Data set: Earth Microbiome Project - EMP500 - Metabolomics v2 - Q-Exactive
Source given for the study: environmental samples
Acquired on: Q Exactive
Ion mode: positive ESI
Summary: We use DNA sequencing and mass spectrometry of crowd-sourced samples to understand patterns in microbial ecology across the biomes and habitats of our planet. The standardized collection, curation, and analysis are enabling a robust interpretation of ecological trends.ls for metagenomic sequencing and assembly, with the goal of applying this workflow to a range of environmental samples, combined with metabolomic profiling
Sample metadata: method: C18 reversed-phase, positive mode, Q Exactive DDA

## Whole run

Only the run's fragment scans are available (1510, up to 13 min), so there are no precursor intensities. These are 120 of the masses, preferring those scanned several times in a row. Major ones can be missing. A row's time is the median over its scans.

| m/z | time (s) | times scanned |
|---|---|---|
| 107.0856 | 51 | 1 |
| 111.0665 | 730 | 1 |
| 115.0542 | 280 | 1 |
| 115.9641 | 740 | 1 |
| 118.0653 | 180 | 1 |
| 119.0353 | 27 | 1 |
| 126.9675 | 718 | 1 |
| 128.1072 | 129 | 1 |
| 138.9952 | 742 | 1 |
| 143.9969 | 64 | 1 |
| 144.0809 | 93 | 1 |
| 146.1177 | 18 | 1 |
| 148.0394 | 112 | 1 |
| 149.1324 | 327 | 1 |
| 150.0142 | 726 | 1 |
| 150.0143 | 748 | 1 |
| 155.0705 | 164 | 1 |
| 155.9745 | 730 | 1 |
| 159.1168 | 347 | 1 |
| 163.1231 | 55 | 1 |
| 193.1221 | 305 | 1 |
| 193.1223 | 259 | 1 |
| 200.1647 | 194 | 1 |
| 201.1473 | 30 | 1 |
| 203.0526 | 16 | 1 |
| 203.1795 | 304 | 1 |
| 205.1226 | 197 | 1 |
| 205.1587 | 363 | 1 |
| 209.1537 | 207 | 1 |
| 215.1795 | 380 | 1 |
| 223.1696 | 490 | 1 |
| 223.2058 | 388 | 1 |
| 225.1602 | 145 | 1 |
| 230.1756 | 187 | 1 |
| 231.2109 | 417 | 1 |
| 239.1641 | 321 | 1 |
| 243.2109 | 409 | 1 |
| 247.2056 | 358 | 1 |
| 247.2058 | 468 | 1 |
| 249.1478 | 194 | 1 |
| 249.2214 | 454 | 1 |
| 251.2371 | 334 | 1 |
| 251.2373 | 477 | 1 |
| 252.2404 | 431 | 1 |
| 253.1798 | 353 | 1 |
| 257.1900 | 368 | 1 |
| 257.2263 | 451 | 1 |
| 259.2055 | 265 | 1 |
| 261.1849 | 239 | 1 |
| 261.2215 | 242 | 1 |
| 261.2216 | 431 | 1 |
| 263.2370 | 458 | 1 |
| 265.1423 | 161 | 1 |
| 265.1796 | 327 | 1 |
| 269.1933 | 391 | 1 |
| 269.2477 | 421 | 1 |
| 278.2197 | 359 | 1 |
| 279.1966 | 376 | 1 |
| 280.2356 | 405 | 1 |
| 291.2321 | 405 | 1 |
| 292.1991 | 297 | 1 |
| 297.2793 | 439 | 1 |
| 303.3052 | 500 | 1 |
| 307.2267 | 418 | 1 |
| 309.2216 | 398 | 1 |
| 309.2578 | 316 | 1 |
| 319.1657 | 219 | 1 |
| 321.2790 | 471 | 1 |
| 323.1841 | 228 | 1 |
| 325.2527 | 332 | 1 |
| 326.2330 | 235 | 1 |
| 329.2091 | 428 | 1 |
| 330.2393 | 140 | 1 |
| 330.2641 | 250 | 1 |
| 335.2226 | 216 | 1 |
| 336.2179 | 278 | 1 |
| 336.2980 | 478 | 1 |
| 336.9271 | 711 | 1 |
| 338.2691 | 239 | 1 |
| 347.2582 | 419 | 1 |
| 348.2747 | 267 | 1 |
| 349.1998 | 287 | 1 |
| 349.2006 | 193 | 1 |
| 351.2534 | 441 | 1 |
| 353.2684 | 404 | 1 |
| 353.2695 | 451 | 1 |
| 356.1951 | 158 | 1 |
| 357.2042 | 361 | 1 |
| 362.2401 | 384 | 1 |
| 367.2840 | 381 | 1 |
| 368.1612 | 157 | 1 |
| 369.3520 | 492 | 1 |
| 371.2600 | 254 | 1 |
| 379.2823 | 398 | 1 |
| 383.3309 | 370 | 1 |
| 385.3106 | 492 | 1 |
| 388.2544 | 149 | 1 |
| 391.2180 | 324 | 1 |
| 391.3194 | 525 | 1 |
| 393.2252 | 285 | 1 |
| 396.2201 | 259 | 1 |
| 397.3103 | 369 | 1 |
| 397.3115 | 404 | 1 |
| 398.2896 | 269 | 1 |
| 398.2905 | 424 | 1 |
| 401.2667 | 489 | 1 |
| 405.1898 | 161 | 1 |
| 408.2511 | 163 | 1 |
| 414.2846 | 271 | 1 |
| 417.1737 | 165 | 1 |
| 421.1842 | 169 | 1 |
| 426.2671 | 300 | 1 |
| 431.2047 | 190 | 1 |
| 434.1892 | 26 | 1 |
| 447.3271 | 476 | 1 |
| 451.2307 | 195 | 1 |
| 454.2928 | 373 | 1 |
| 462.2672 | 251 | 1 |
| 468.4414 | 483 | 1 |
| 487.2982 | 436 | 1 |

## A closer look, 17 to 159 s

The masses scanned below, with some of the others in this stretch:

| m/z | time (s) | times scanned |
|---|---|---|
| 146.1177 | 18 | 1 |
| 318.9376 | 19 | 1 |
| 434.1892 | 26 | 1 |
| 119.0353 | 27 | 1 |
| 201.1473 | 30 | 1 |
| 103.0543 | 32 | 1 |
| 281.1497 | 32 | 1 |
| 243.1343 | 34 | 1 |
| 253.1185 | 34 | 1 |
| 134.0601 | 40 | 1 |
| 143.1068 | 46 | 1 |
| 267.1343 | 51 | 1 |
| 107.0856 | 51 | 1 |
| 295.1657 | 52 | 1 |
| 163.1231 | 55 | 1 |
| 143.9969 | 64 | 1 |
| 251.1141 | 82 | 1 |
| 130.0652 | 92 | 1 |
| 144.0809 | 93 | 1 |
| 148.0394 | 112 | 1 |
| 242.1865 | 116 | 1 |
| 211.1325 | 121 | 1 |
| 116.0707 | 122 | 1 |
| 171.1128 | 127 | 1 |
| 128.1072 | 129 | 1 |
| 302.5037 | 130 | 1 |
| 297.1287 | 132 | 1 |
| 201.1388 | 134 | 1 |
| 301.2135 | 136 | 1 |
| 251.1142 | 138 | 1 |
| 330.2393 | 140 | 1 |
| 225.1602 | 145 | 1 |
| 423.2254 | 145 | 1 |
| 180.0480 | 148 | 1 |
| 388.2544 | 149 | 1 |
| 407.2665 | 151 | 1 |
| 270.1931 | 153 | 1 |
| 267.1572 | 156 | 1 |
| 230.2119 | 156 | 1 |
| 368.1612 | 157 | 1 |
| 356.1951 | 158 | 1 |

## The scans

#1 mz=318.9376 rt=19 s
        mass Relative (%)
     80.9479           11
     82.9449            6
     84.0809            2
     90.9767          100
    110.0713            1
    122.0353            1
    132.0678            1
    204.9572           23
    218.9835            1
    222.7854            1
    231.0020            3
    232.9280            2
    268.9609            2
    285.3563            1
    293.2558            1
Reads as inorganic or metal-containing ion.

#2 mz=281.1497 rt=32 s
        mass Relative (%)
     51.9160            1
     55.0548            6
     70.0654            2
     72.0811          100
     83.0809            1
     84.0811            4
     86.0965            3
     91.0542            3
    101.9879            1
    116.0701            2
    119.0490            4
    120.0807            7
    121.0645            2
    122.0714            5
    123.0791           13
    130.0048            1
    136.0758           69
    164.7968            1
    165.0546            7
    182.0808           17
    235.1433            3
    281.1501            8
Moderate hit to Val-Tyr, CC(C)C(N)C(=O)NC(Cc1ccc(O)cc1)C(=O)O; C14H20N2O4 as [M+H]+. The formula is firmer than the structure. (Carboxylic acids and derivatives).
Annotated peaks: 55.0548 = C4H7+ | 72.0811 = C4H10N+ | 91.0542 = C7H7+ | 119.0490 = C8H7O+ | 136.0758 = C8H10NO+ | 165.0546 = C9H9O3+ | 182.0808 = C9H12NO3+ (C5H9NO lost) | 235.1433 = C13H19N2O2+ (CH2O2 lost) | 281.1501 = precursor

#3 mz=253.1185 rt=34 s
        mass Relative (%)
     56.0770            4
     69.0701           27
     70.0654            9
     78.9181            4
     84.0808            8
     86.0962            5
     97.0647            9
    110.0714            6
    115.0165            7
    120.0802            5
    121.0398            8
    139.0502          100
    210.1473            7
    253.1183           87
C12H17N2O4+; most likely C12H16N2O4 as [M+H]+. No structure assigned.
Annotated peaks: 69.0701 = C5H9+ | 70.0654 = C4H8N+ | 84.0808 = C5H10N+ | 86.0962 = C5H12N+ | 97.0647 = C6H9O+ | 120.0802 = C8H10N+ | 121.0398 = C6H5N2O+ | 139.0502 = C6H7N2O2+ | 253.1183 = precursor

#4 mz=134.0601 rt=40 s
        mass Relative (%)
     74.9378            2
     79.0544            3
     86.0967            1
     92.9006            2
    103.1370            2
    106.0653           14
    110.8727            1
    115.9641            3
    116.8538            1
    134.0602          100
The ion is C8H8NO+.
Annotated peaks: 79.0544 = C6H7+ (C2HNO lost) | 106.0653 = C7H8N+ (CO lost) | 134.0602 = precursor

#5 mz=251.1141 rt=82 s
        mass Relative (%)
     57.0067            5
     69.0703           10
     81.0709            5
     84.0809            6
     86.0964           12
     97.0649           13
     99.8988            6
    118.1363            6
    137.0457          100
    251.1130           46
C11H15N4O3+; most likely C11H14N4O3 as [M+H]+. No structure assigned.
Annotated peaks: 69.0703 = C5H9+ | 81.0709 = C6H9+ | 84.0809 = C5H10N+ | 86.0964 = C5H12N+ | 97.0649 = C6H9O+ | 137.0457 = C5H5N4O+ | 251.1130 = precursor

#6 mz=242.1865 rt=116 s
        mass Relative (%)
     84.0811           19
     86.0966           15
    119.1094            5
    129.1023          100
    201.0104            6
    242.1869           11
C12H24N3O2+; most likely C12H23N3O2 as [M+H]+. No structure assigned. Class: Carboxylic acids and derivatives.
Annotated peaks: 84.0811 = C5H10N+ | 86.0966 = C5H12N+ | 129.1023 = C6H13N2O+ | 242.1869 = precursor

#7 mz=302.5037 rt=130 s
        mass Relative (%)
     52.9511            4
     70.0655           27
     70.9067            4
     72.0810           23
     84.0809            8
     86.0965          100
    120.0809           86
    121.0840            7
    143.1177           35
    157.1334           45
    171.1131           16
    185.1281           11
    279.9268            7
Fragments with one fitting formula: 86.0965 C5H12N+, 84.0809 C5H10N+, 72.0810 C4H10N+, 70.0655 C4H8N+. Possible markers: 86.0965 (leucine or isoleucine immonium), 70.0655 (proline immonium). Formula: undetermined. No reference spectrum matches.

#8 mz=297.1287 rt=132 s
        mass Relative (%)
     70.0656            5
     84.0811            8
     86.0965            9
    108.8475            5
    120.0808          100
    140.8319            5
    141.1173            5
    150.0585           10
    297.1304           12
H-Phe-Met-OH, CSCCC(NC(=O)C(N)Cc1ccccc1)C(=O)O or a close isomer (C14H20N2O3S, [M+H]+).
Annotated peaks: 70.0656 = C4H8N+ | 84.0811 = C5H10N+ | 86.0965 = C5H12N+ | 120.0808 = C8H10N+ | 150.0585 = C5H12NO2S+ | 297.1304 = precursor

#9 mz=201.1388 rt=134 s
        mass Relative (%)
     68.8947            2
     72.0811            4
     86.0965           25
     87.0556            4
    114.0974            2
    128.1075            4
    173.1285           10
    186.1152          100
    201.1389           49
C13H17N2+; most likely C13H16N2 as [M+H]+. No structure assigned.
Annotated peaks: 86.0965 = C5H12N+ | 186.1152 = C12H14N2+• | 201.1389 = precursor

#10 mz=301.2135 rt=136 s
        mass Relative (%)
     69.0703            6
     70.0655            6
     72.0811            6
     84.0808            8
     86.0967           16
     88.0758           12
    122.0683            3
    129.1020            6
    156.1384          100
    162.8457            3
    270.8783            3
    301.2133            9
Fragments with one fitting formula: 156.1384 C9H18NO+, 88.0758 C4H10NO+, 86.0967 C5H12N+, 84.0808 C5H10N+, 72.0811 C4H10N+, 70.0655 C4H8N+, 69.0703 C5H9+. Possible markers: 86.0967 (leucine or isoleucine immonium). Tentative formulas, best first: C15H29N2O4+ 0.31. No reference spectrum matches.

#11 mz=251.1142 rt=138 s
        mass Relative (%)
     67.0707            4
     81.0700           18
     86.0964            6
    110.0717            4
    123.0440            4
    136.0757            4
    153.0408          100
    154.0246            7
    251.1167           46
C11H15N4O3+; most likely C11H14N4O3 as [M+H]+. No structure assigned.
Annotated peaks: 81.0700 = C6H9+ | 86.0964 = C5H12N+ | 110.0717 = C5H8N3+ | 153.0408 = C5H5N4O2+ (C6H10O lost) | 154.0246 = C5H4N3O3+ (C6H11N lost) | 251.1167 = precursor

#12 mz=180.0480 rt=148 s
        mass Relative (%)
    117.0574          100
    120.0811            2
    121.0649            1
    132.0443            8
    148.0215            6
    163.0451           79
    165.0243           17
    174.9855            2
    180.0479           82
C9H10NOS+; most likely C9H9NOS as [M+H]+. No structure assigned. Class: Indoles and derivatives.
Structure candidates for C9H9NOS [M+H]+, most likely first: 3-methylsulfinyl-1H-indole, CS(=O)c1c[nH]c2ccccc12 0.20 | none of these 0.80
Annotated peaks: 117.0574 = C8H7N+• | 132.0443 = C8H6NO+ (CH4S lost) | 148.0215 = C8H6NS+ (CH4O lost) | 163.0451 = C9H9NS+• | 165.0243 = C8H7NOS+• | 180.0479 = precursor

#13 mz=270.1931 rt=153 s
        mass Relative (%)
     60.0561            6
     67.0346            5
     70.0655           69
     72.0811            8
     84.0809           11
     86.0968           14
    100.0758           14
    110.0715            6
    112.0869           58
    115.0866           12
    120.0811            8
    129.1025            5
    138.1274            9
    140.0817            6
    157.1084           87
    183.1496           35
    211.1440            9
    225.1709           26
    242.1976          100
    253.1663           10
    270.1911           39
The ion is C12H24N5O2+. Class: Carboxylic acids and derivatives.
Annotated peaks: 70.0655 = C4H8N+ | 72.0811 = C4H10N+ | 84.0809 = C5H10N+ | 86.0968 = C5H12N+ | 100.0758 = C5H10NO+ | 110.0715 = C5H8N3+ | 112.0869 = C5H10N3+ | 115.0866 = C5H11N2O+ | 120.0811 = C8H10N+ | 129.1025 = C6H13N2O+ | 138.1274 = C9H16N+ | 140.0817 = C6H10N3O+ | 157.1084 = C6H13N4O+ | 183.1496 = C10H19N2O+ (C2H5N3O lost) | 211.1440 = C11H19N2O2+ (CH5N3 lost) | 225.1709 = C11H21N4O+ (CH3NO lost) | 242.1976 = C11H24N5O+ (CO lost) | 253.1663 = C12H21N4O2+ (NH3 lost) | 270.1911 = precursor

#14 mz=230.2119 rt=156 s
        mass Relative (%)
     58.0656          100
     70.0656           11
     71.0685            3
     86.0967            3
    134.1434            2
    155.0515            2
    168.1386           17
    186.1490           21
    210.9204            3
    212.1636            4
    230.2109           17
Best ion formula, uncertain: C13H28NO2+.
Annotated peaks: 58.0656 = C3H8N+ | 70.0656 = C4H8N+ | 168.1386 = C10H18NO+ | 186.1490 = C10H20NO2+ (C3H8 lost) | 230.2109 = precursor

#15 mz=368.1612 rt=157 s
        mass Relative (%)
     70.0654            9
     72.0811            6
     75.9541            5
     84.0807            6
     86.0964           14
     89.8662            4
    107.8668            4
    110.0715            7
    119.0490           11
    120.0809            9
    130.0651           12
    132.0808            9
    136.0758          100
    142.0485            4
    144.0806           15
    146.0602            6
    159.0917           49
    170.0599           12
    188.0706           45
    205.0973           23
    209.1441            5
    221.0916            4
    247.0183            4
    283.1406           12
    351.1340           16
C20H22N3O4+; most likely C20H21N3O4 as [M+H]+. No structure assigned. Class: Carboxylic acids and derivatives.
Structure candidates for C20H21N3O4 [M+H]+, most likely first: YW dipeptide, NC(Cc1ccc(O)cc1)C(=O)NC(Cc1c[nH]c2ccccc12)C(=O)O 0.50 | Tryptophyltyrosine, NC(Cc1c[nH]c2ccccc12)C(=O)NC(Cc1ccc(O)cc1)C(=O)O 0.09 | NC(Cc1ccc(O)cc1)C(=O)OC(=O)C(N)Cc1c[nH]c2ccccc12 0.07 | NC(Cc1ccc(OC(=O)C(N)Cc2c[nH]c3ccccc23)cc1)C(=O)O 0.03 | none of these 0.31
Annotated peaks: 70.0654 = C4H8N+ | 72.0811 = C4H10N+ | 84.0807 = C5H10N+ | 86.0964 = C5H12N+ | 110.0715 = C5H8N3+ | 119.0490 = C8H7O+ | 120.0809 = C8H10N+ | 130.0651 = C9H8N+ | 132.0808 = C9H10N+ | 136.0758 = C8H10NO+ | 144.0806 = C10H10N+ | 146.0602 = C9H8NO+ | 159.0917 = C10H11N2+ | 170.0599 = C11H8NO+ | 188.0706 = C11H10NO2+ | 205.0973 = C11H13N2O2+ | 221.0916 = C11H13N2O3+ | 351.1340 = C20H19N2O4+ (NH3 lost)

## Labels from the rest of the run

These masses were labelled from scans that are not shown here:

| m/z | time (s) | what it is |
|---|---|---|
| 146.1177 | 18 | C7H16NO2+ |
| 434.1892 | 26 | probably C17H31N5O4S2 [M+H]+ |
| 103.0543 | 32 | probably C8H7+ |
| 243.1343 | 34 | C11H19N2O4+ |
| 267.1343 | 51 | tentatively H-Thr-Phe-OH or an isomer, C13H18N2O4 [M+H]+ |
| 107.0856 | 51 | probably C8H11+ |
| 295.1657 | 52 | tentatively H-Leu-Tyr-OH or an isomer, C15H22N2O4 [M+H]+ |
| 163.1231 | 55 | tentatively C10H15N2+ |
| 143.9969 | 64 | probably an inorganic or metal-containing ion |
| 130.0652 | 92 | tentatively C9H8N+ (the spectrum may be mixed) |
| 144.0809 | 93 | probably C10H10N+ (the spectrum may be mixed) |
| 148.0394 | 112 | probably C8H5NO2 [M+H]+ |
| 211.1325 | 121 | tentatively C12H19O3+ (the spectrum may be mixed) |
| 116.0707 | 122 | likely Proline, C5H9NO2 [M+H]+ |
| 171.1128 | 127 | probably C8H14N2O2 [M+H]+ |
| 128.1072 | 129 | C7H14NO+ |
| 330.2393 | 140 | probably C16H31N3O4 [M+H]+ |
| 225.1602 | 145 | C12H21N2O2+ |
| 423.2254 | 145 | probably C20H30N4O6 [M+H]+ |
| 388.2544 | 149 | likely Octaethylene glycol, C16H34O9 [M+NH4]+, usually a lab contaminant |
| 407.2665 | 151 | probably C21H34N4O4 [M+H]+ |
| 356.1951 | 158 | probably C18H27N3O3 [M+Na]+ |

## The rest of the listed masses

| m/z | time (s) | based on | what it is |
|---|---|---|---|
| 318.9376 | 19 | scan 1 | probably an inorganic or metal-containing ion |
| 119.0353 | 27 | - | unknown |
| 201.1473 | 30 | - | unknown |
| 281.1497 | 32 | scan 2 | tentatively Val-Tyr or an isomer, C14H20N2O4 [M+H]+ |
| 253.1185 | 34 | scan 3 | probably C12H16N2O4 [M+H]+ |
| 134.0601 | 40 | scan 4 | C8H8NO+ |
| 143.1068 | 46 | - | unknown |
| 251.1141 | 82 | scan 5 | probably C11H14N4O3 [M+H]+ |
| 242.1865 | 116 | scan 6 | probably C12H23N3O2 [M+H]+ |
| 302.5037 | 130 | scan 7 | unknown |
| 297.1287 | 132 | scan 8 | H-Phe-Met-OH or an isomer, C14H20N2O3S [M+H]+ |
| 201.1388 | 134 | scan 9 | probably C13H16N2 [M+H]+ |
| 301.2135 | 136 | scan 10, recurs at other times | unknown (perhaps background, or a peak's tail) |
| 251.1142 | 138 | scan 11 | probably C11H14N4O3 [M+H]+ |
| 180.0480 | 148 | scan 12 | probably C9H9NOS [M+H]+ |
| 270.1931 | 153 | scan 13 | C12H24N5O2+ |
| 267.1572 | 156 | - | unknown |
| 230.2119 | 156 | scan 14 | tentatively C13H28NO2+ |
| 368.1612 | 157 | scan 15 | probably C20H21N3O4 [M+H]+ |